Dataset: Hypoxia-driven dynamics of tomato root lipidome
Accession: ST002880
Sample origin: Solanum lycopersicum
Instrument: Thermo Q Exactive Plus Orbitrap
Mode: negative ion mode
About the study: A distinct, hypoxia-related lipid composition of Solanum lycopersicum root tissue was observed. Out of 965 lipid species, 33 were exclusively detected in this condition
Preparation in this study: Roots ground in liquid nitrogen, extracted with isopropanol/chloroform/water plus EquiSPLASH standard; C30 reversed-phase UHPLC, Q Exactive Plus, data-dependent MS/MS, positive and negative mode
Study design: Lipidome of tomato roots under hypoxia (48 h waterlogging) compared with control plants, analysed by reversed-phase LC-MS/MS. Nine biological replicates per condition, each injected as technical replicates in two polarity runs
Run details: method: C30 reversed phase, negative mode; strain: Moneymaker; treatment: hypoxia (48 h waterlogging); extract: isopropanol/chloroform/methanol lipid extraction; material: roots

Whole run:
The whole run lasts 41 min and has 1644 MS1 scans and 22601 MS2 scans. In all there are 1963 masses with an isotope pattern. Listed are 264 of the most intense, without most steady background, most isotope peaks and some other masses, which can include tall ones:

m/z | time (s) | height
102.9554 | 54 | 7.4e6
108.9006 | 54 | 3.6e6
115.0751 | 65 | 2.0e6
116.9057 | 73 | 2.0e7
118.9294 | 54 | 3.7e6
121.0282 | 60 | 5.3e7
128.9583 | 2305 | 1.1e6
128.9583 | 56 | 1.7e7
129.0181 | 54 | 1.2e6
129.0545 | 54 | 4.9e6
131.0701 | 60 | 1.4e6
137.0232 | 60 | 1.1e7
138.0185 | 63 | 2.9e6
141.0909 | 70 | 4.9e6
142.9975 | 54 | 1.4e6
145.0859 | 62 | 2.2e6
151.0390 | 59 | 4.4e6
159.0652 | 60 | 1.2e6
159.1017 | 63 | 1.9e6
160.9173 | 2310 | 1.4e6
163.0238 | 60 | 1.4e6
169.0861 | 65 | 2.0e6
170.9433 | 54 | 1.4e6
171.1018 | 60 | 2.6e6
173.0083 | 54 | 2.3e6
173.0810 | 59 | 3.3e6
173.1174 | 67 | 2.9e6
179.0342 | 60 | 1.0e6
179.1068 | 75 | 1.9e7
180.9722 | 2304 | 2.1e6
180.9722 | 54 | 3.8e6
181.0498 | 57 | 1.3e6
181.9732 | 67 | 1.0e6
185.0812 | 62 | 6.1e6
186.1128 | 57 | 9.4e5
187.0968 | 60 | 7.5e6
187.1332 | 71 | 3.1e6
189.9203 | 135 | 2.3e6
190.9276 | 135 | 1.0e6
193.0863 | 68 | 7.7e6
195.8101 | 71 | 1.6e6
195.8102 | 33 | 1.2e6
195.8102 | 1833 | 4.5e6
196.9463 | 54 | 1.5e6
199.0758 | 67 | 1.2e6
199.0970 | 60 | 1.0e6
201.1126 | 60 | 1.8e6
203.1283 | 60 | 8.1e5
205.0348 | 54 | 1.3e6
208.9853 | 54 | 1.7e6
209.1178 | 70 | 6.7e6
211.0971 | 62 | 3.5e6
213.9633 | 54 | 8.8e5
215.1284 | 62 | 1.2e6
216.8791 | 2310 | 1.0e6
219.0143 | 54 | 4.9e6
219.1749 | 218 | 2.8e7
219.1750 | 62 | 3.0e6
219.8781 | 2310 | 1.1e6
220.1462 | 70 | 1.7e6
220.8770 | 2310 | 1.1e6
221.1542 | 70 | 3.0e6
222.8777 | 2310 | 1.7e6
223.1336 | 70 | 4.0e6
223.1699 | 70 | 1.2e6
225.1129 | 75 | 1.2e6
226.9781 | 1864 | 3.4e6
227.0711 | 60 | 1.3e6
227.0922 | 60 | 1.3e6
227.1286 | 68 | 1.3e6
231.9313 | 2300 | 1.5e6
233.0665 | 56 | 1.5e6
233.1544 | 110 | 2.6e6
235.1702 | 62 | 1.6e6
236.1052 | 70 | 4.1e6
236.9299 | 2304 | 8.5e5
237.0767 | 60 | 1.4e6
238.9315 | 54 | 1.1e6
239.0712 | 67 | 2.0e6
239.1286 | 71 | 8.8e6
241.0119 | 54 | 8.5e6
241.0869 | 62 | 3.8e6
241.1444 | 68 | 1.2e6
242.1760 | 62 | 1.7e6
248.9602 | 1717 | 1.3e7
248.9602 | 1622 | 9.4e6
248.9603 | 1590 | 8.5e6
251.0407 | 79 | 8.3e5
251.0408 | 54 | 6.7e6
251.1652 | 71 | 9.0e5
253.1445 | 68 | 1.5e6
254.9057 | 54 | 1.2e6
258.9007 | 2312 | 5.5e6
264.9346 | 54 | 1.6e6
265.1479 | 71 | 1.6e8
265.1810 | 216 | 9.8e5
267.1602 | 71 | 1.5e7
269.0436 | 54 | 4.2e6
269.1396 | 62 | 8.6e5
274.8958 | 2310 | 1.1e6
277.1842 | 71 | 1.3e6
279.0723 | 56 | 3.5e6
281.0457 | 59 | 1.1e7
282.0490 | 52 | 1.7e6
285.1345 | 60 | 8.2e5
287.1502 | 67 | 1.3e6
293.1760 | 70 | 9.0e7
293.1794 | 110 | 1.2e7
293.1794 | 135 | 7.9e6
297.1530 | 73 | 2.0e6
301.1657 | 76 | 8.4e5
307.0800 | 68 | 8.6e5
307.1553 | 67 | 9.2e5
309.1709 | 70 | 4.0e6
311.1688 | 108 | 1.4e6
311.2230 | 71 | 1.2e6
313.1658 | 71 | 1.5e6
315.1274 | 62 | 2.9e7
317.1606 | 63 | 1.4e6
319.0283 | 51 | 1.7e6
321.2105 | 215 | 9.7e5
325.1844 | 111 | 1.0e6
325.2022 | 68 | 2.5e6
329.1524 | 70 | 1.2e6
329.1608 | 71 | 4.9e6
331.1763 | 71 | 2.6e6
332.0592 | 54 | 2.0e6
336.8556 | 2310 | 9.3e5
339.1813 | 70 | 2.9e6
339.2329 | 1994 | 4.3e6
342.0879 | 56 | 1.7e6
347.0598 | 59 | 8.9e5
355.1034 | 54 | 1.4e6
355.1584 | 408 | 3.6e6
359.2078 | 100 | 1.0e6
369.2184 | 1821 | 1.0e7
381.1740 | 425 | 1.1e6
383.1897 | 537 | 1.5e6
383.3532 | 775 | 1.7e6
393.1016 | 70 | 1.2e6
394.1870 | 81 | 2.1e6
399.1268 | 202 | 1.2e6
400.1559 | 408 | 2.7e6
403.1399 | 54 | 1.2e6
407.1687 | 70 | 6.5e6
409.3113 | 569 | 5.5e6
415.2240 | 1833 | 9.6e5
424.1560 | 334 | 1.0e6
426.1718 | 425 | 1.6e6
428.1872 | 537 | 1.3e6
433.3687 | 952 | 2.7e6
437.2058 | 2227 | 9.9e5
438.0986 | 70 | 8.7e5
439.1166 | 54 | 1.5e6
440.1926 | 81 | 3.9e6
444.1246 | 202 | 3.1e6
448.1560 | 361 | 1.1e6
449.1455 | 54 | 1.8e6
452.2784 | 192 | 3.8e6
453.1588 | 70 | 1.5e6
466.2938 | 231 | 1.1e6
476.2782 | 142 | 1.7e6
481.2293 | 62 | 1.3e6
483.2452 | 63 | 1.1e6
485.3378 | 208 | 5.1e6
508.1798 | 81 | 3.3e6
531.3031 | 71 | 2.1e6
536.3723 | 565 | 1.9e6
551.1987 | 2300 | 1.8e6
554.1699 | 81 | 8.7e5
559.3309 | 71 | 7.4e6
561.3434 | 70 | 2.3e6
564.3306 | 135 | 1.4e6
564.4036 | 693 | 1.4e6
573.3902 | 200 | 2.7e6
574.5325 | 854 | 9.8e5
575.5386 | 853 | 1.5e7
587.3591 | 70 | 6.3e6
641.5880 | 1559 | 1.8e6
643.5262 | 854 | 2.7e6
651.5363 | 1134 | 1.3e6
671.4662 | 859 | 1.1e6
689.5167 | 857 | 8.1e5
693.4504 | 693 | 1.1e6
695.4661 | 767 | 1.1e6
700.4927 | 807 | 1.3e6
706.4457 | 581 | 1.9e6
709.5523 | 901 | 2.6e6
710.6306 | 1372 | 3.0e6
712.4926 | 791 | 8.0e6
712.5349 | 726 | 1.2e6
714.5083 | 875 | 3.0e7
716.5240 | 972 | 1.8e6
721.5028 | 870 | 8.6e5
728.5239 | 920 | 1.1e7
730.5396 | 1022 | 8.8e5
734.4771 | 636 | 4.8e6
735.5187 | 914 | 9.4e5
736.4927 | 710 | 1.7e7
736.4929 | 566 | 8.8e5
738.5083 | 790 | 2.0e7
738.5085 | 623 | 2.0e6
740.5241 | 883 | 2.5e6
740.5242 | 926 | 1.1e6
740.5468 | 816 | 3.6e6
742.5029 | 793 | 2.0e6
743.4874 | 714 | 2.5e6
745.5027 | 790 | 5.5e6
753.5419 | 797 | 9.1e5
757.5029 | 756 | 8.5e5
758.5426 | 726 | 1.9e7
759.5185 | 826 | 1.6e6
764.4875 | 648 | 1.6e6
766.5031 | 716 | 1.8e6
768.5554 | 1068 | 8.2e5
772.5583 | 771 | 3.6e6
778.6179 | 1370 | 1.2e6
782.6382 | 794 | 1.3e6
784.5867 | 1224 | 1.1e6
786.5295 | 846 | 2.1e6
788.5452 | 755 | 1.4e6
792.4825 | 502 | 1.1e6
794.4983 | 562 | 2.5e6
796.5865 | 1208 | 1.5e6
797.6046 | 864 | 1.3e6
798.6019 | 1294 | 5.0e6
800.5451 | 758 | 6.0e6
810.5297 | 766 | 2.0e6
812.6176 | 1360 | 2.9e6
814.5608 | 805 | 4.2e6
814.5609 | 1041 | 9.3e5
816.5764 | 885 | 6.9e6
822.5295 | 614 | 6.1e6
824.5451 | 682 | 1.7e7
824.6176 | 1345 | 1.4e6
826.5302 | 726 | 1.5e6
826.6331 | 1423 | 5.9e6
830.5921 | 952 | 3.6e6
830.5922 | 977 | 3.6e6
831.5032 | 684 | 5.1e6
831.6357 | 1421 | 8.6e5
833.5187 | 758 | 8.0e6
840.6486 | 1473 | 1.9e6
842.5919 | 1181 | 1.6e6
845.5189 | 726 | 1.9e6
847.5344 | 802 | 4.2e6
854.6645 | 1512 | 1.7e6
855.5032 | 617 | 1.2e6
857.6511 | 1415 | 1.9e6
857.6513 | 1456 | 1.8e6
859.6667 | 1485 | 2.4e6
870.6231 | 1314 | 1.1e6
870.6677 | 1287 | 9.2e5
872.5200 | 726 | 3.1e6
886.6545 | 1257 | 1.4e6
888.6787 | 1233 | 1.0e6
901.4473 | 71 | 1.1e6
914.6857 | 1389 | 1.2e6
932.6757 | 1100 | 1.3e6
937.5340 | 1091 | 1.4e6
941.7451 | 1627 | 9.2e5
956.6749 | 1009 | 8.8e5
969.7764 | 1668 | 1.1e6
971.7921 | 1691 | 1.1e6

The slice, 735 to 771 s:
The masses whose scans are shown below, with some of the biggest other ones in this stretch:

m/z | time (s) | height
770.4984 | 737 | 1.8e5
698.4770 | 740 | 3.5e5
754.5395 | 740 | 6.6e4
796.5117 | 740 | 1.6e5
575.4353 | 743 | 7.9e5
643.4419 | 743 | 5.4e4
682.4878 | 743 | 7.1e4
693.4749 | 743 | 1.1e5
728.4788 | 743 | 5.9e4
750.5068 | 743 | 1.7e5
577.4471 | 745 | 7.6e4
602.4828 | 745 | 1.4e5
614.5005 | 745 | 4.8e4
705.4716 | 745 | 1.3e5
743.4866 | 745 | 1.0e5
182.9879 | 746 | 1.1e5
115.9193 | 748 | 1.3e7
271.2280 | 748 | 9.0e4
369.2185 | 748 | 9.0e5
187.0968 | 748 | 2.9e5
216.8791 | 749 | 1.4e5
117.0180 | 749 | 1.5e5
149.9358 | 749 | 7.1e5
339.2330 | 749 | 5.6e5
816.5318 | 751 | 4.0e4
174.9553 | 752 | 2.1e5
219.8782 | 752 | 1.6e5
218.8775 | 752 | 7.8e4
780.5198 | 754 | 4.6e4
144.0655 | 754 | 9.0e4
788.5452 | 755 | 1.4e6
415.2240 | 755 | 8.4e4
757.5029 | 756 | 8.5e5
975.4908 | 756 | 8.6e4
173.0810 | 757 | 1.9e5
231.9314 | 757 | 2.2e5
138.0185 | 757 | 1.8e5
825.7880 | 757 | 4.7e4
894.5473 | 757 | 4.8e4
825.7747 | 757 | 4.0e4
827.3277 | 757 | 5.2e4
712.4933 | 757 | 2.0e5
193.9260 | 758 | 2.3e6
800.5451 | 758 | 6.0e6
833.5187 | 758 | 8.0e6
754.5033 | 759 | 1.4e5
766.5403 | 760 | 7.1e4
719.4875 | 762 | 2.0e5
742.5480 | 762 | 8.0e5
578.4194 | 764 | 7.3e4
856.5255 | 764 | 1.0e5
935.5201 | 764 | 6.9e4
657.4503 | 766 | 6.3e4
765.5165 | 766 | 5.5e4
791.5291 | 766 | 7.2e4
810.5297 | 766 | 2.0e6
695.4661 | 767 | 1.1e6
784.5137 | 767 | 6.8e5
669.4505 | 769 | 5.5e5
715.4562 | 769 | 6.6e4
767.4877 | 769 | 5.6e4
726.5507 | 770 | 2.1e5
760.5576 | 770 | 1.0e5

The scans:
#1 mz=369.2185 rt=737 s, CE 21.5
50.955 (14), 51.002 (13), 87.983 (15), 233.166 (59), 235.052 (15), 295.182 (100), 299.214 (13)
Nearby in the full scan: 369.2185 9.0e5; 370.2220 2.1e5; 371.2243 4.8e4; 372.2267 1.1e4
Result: Ion formula probably C22H29N2O3-. This scan alone may not settle the call.
Assigned peaks:
- m/z 299.214 C19H27N2O- (C3H2O2 lost)
- m/z 295.182 C19H23N2O- (C3H6O2 lost)
- m/z 233.166 C14H21N2O- (C8H8O2 lost)

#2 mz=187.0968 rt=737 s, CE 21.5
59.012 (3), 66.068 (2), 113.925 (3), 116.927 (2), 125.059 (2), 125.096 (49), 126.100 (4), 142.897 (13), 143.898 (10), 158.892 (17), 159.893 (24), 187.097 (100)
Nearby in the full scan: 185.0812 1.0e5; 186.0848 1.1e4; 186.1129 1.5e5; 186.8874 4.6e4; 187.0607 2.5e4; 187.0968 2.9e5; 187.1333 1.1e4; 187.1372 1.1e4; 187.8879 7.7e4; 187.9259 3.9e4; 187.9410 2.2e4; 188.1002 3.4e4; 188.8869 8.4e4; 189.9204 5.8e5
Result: Reads as inorganic or metal-containing ion. This scan alone may not settle the call.

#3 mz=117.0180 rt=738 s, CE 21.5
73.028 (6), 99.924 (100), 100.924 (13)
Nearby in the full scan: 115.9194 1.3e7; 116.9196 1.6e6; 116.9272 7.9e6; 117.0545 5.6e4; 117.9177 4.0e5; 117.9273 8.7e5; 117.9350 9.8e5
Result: Reads as inorganic or metal-containing ion. The spectrum may be mixed.

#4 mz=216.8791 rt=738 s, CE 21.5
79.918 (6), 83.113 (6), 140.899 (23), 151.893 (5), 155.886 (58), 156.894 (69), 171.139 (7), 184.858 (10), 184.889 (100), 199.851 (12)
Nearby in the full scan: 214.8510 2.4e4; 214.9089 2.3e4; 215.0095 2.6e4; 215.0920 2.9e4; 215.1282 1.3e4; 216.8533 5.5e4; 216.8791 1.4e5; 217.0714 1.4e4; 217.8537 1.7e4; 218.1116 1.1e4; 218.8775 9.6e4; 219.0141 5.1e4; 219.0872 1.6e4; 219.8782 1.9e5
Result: Reads as inorganic or metal-containing ion.

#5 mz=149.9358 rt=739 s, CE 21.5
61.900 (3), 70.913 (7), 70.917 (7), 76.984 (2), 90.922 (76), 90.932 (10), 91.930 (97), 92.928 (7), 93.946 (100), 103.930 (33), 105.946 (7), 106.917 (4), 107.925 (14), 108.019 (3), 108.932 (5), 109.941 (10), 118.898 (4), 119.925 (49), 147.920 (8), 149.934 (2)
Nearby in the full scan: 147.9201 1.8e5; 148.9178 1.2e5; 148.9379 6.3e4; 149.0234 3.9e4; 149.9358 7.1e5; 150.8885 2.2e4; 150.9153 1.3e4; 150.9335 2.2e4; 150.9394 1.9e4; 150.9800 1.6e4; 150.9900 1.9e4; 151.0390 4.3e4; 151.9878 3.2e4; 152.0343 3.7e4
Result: Reads as inorganic or metal-containing ion.

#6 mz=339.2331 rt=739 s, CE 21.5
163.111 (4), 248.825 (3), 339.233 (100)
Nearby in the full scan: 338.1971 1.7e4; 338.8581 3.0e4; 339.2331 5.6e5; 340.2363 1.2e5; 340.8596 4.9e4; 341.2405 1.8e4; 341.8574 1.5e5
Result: Likely 2,2`-Methylenebis(6-tert-butyl-p-cresol), Cc1cc(Cc2cc(C)cc(C(C)(C)C)c2O)c(O)c(C(C)(C)C)c1 (C23H32O2, [M-H]-).

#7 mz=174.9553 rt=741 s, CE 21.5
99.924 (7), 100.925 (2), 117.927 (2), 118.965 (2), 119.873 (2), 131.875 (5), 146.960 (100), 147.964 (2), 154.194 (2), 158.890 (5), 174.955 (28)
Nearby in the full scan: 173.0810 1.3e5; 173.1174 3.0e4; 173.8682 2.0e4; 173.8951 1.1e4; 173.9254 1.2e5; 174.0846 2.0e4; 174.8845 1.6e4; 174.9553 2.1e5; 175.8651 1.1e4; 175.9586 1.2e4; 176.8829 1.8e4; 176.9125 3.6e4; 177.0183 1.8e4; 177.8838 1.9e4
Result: Reads as inorganic or metal-containing ion.

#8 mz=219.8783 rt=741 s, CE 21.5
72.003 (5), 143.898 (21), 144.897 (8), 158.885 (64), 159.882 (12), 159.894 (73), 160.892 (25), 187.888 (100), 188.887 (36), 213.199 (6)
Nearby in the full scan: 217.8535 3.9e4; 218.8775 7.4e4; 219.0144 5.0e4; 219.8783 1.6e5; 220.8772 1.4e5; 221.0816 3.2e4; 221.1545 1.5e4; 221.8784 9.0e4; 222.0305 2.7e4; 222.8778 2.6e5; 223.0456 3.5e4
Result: Reads as inorganic or metal-containing ion.

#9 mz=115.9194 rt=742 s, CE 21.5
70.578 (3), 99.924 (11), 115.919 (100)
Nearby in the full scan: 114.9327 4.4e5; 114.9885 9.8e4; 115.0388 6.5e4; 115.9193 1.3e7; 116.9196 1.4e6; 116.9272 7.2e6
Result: Reads as inorganic or metal-containing ion. This scan alone may not settle the call.

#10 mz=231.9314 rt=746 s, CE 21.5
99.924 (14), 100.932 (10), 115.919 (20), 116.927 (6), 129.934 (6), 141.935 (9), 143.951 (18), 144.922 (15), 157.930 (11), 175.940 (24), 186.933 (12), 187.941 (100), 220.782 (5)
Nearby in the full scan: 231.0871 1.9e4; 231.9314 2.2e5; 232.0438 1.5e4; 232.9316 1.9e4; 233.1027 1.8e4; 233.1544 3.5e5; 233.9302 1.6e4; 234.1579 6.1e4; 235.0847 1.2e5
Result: Reads as inorganic or metal-containing ion.

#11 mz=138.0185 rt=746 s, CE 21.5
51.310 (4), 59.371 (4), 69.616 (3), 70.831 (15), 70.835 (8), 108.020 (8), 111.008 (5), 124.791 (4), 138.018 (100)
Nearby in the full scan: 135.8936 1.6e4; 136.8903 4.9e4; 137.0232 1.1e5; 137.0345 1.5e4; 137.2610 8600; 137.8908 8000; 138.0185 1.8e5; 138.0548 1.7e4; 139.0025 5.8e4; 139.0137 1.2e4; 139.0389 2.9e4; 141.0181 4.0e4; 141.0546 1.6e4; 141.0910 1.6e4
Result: Reads as inorganic or metal-containing ion. This scan alone may not settle the call.

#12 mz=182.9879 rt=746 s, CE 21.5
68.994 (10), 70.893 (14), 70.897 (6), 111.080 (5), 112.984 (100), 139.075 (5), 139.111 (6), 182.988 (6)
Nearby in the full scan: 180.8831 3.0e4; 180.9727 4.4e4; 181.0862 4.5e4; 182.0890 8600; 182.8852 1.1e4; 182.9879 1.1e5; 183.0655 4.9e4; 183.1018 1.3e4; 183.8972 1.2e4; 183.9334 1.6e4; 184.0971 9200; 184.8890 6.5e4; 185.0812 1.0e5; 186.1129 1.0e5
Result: Reads as inorganic or metal-containing ion. This scan alone may not settle the call.

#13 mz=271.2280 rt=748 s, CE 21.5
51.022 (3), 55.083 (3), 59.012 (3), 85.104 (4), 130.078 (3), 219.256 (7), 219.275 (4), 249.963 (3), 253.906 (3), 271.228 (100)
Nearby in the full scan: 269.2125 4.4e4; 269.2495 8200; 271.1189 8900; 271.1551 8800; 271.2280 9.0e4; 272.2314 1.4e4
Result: Ion formula probably C16H31O3-. This scan alone may not settle the call.

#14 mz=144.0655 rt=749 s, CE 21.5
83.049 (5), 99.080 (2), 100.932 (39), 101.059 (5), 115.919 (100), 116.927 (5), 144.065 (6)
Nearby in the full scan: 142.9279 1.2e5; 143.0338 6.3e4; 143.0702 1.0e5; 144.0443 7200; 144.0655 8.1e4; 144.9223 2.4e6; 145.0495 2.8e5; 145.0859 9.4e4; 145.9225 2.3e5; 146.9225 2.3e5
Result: Reads as inorganic or metal-containing ion.

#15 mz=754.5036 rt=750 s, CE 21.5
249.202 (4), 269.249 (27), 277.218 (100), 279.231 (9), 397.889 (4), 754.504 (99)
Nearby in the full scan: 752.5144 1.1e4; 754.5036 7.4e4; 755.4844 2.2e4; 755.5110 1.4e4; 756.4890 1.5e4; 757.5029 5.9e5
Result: [M-H]- of C41H74NO9P; a weak lead is CCC=CCC=CCC=CCCCCCCCC(=O)OC(COC(=O)CCCCCCCCCCC)COP(=O)(O)OCCNC(=O)CCCCC or something close to it.
Assigned peaks:
- m/z 754.504 C41H73NO9P- precursor
- m/z 277.218 C18H29O2-
- m/z 269.249 C17H33O2-

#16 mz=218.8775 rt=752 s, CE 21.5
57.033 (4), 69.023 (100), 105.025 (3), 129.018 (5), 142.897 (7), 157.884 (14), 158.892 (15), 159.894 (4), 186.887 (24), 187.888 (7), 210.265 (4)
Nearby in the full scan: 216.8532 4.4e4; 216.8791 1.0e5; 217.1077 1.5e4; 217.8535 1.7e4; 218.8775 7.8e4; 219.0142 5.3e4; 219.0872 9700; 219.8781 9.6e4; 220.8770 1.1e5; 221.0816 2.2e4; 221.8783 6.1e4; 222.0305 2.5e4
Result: Reads as inorganic or metal-containing ion. This scan alone may not settle the call.

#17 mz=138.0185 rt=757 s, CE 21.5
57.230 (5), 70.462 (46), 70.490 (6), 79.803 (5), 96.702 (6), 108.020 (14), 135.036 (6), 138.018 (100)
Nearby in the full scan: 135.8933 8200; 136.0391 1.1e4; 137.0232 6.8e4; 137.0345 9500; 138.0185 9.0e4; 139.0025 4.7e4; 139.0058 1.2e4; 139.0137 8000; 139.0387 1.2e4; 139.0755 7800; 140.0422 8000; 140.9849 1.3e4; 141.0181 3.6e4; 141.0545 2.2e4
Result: Reads as inorganic or metal-containing ion. This scan alone may not settle the call.

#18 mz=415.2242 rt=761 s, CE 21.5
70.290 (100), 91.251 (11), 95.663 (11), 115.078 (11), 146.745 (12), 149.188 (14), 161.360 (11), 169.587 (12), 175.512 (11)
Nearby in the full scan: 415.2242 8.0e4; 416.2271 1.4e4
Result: Ion formula probably C23H31N2O5-. Another ion of the same compound would help confirm this. Much of the strong signal is not assigned to this ion.

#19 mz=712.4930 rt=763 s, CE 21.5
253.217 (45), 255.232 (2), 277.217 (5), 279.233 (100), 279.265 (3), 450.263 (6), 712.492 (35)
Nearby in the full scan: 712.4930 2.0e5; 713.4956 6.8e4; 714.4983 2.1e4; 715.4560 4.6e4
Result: C39H71NO8P-; most likely C39H72NO8P as [M-H]-. No structure assigned. Likely class: Glycerophospholipids.
Assigned peaks:
- m/z 712.492 C39H71NO8P- precursor
- m/z 450.263 C21H41NO7P-
- m/z 279.233 C18H31O2-
- m/z 277.217 C18H29O2-
- m/z 253.217 C16H29O2-

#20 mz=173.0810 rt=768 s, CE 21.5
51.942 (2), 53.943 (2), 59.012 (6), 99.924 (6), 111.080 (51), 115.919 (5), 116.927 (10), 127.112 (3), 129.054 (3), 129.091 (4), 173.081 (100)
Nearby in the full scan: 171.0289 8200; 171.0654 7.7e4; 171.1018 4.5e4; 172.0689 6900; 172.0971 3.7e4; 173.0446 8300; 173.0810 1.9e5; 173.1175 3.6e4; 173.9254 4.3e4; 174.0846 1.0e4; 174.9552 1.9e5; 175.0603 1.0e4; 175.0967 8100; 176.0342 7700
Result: Reads as inorganic or metal-containing ion. This scan alone may not settle the call.

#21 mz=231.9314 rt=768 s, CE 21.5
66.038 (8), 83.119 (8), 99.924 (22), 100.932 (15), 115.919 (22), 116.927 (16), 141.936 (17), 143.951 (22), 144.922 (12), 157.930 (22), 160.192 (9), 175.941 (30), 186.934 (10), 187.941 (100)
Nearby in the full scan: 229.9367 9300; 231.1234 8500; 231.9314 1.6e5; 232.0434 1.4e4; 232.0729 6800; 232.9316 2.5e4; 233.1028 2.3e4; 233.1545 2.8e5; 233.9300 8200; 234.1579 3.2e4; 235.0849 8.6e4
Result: Reads as inorganic or metal-containing ion.

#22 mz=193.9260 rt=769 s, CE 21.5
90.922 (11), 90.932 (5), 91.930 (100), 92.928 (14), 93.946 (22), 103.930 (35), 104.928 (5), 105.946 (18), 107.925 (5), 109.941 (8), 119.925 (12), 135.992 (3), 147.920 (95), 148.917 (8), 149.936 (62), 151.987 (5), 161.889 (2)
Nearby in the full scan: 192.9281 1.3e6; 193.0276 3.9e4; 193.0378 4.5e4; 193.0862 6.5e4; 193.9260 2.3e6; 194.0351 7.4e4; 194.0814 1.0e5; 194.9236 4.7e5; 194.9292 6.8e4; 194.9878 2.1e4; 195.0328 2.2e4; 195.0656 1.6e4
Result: Reads as inorganic or metal-containing ion.

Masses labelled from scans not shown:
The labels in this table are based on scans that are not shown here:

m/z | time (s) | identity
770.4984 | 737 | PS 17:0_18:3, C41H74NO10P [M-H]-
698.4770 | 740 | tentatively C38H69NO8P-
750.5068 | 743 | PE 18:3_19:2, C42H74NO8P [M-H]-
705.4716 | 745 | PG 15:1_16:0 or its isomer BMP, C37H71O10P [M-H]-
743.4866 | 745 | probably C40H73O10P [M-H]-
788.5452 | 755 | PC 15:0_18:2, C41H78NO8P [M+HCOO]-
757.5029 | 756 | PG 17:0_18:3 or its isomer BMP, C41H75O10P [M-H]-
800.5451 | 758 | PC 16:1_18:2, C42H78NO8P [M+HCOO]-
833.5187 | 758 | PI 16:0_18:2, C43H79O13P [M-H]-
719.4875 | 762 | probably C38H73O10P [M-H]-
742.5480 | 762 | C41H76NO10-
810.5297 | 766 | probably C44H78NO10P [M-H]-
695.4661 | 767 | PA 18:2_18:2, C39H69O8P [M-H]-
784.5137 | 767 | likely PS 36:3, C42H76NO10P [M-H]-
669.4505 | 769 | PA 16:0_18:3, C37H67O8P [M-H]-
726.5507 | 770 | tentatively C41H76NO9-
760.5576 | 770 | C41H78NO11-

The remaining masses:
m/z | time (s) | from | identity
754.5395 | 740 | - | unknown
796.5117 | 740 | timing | probably [M+HCOO]- of the molecule that gives 750.5068 (PE 18:3_19:2)
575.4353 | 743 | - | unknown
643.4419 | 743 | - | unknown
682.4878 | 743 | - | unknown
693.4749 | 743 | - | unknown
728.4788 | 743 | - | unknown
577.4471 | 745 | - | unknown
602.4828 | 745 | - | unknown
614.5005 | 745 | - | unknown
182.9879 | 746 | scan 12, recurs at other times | probably an inorganic or metal-containing ion (perhaps background, or a peak's tail)
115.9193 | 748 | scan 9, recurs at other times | probably an inorganic or metal-containing ion (perhaps background, or a peak's tail)
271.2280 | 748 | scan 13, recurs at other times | tentatively C16H31O3- (perhaps background, or a peak's tail)
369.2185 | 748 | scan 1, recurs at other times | tentatively C22H29N2O3- (perhaps background, or a peak's tail)
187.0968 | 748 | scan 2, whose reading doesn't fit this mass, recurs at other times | unknown (perhaps background, or a peak's tail)
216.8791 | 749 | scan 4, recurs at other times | probably an inorganic or metal-containing ion (perhaps background, or a peak's tail)
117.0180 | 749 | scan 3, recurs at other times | probably an inorganic or metal-containing ion (perhaps background, or a peak's tail)
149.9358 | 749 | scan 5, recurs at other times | probably an inorganic or metal-containing ion (perhaps background, or a peak's tail)
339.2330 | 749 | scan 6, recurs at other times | likely 2,2`-Methylenebis(6-tert-butyl-p-cresol), C23H32O2 [M-H]-, usually a lab contaminant (perhaps background, or a peak's tail)
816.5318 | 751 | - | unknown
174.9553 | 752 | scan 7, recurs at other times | probably an inorganic or metal-containing ion (perhaps background, or a peak's tail)
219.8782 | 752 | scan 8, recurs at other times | probably an inorganic or metal-containing ion (perhaps background, or a peak's tail)
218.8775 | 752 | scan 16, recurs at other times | probably an inorganic or metal-containing ion (perhaps background, or a peak's tail)
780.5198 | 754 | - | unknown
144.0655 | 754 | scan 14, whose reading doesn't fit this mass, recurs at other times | unknown (perhaps background, or a peak's tail)
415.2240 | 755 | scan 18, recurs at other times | tentatively C23H31N2O5- (the spectrum may be mixed) (perhaps background, or a peak's tail)
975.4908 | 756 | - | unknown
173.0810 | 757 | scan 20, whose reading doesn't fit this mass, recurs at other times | unknown (perhaps background, or a peak's tail)
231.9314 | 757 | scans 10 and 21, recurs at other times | probably an inorganic or metal-containing ion (perhaps background, or a peak's tail)
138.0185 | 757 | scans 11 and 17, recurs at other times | probably an inorganic or metal-containing ion (perhaps background, or a peak's tail)
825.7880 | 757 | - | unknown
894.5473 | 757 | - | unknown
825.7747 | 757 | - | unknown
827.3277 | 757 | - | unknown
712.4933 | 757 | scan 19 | probably C39H72NO8P [M-H]-
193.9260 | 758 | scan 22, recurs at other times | probably an inorganic or metal-containing ion (perhaps background, or a peak's tail)
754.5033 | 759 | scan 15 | tentatively CCC=CCC=CCC=CCCCCCCCC(=O)OC(COC(=O)CCCCCCCCCCC)COP(=O)(O)OCCNC(=O)CCCCC or an isomer, C41H74NO9P [M-H]-
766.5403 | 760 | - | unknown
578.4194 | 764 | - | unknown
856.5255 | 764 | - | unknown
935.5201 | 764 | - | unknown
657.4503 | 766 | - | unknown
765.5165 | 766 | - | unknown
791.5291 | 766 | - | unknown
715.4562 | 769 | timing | probably [M+HCOO]- of the molecule that gives 669.4505 (PA 16:0_18:3)
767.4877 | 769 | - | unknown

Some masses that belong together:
- At 743 s, 2 masses probably come from one molecule, PE 18:3_19:2 (C42H74NO8P): 750.5068 [M-H]- and 796.5117 [M+HCOO]-.
- At 769 s, 2 masses probably come from one molecule, PA 16:0_18:3 (C37H67O8P): 669.4505 [M-H]- and 715.4562 [M+HCOO]-.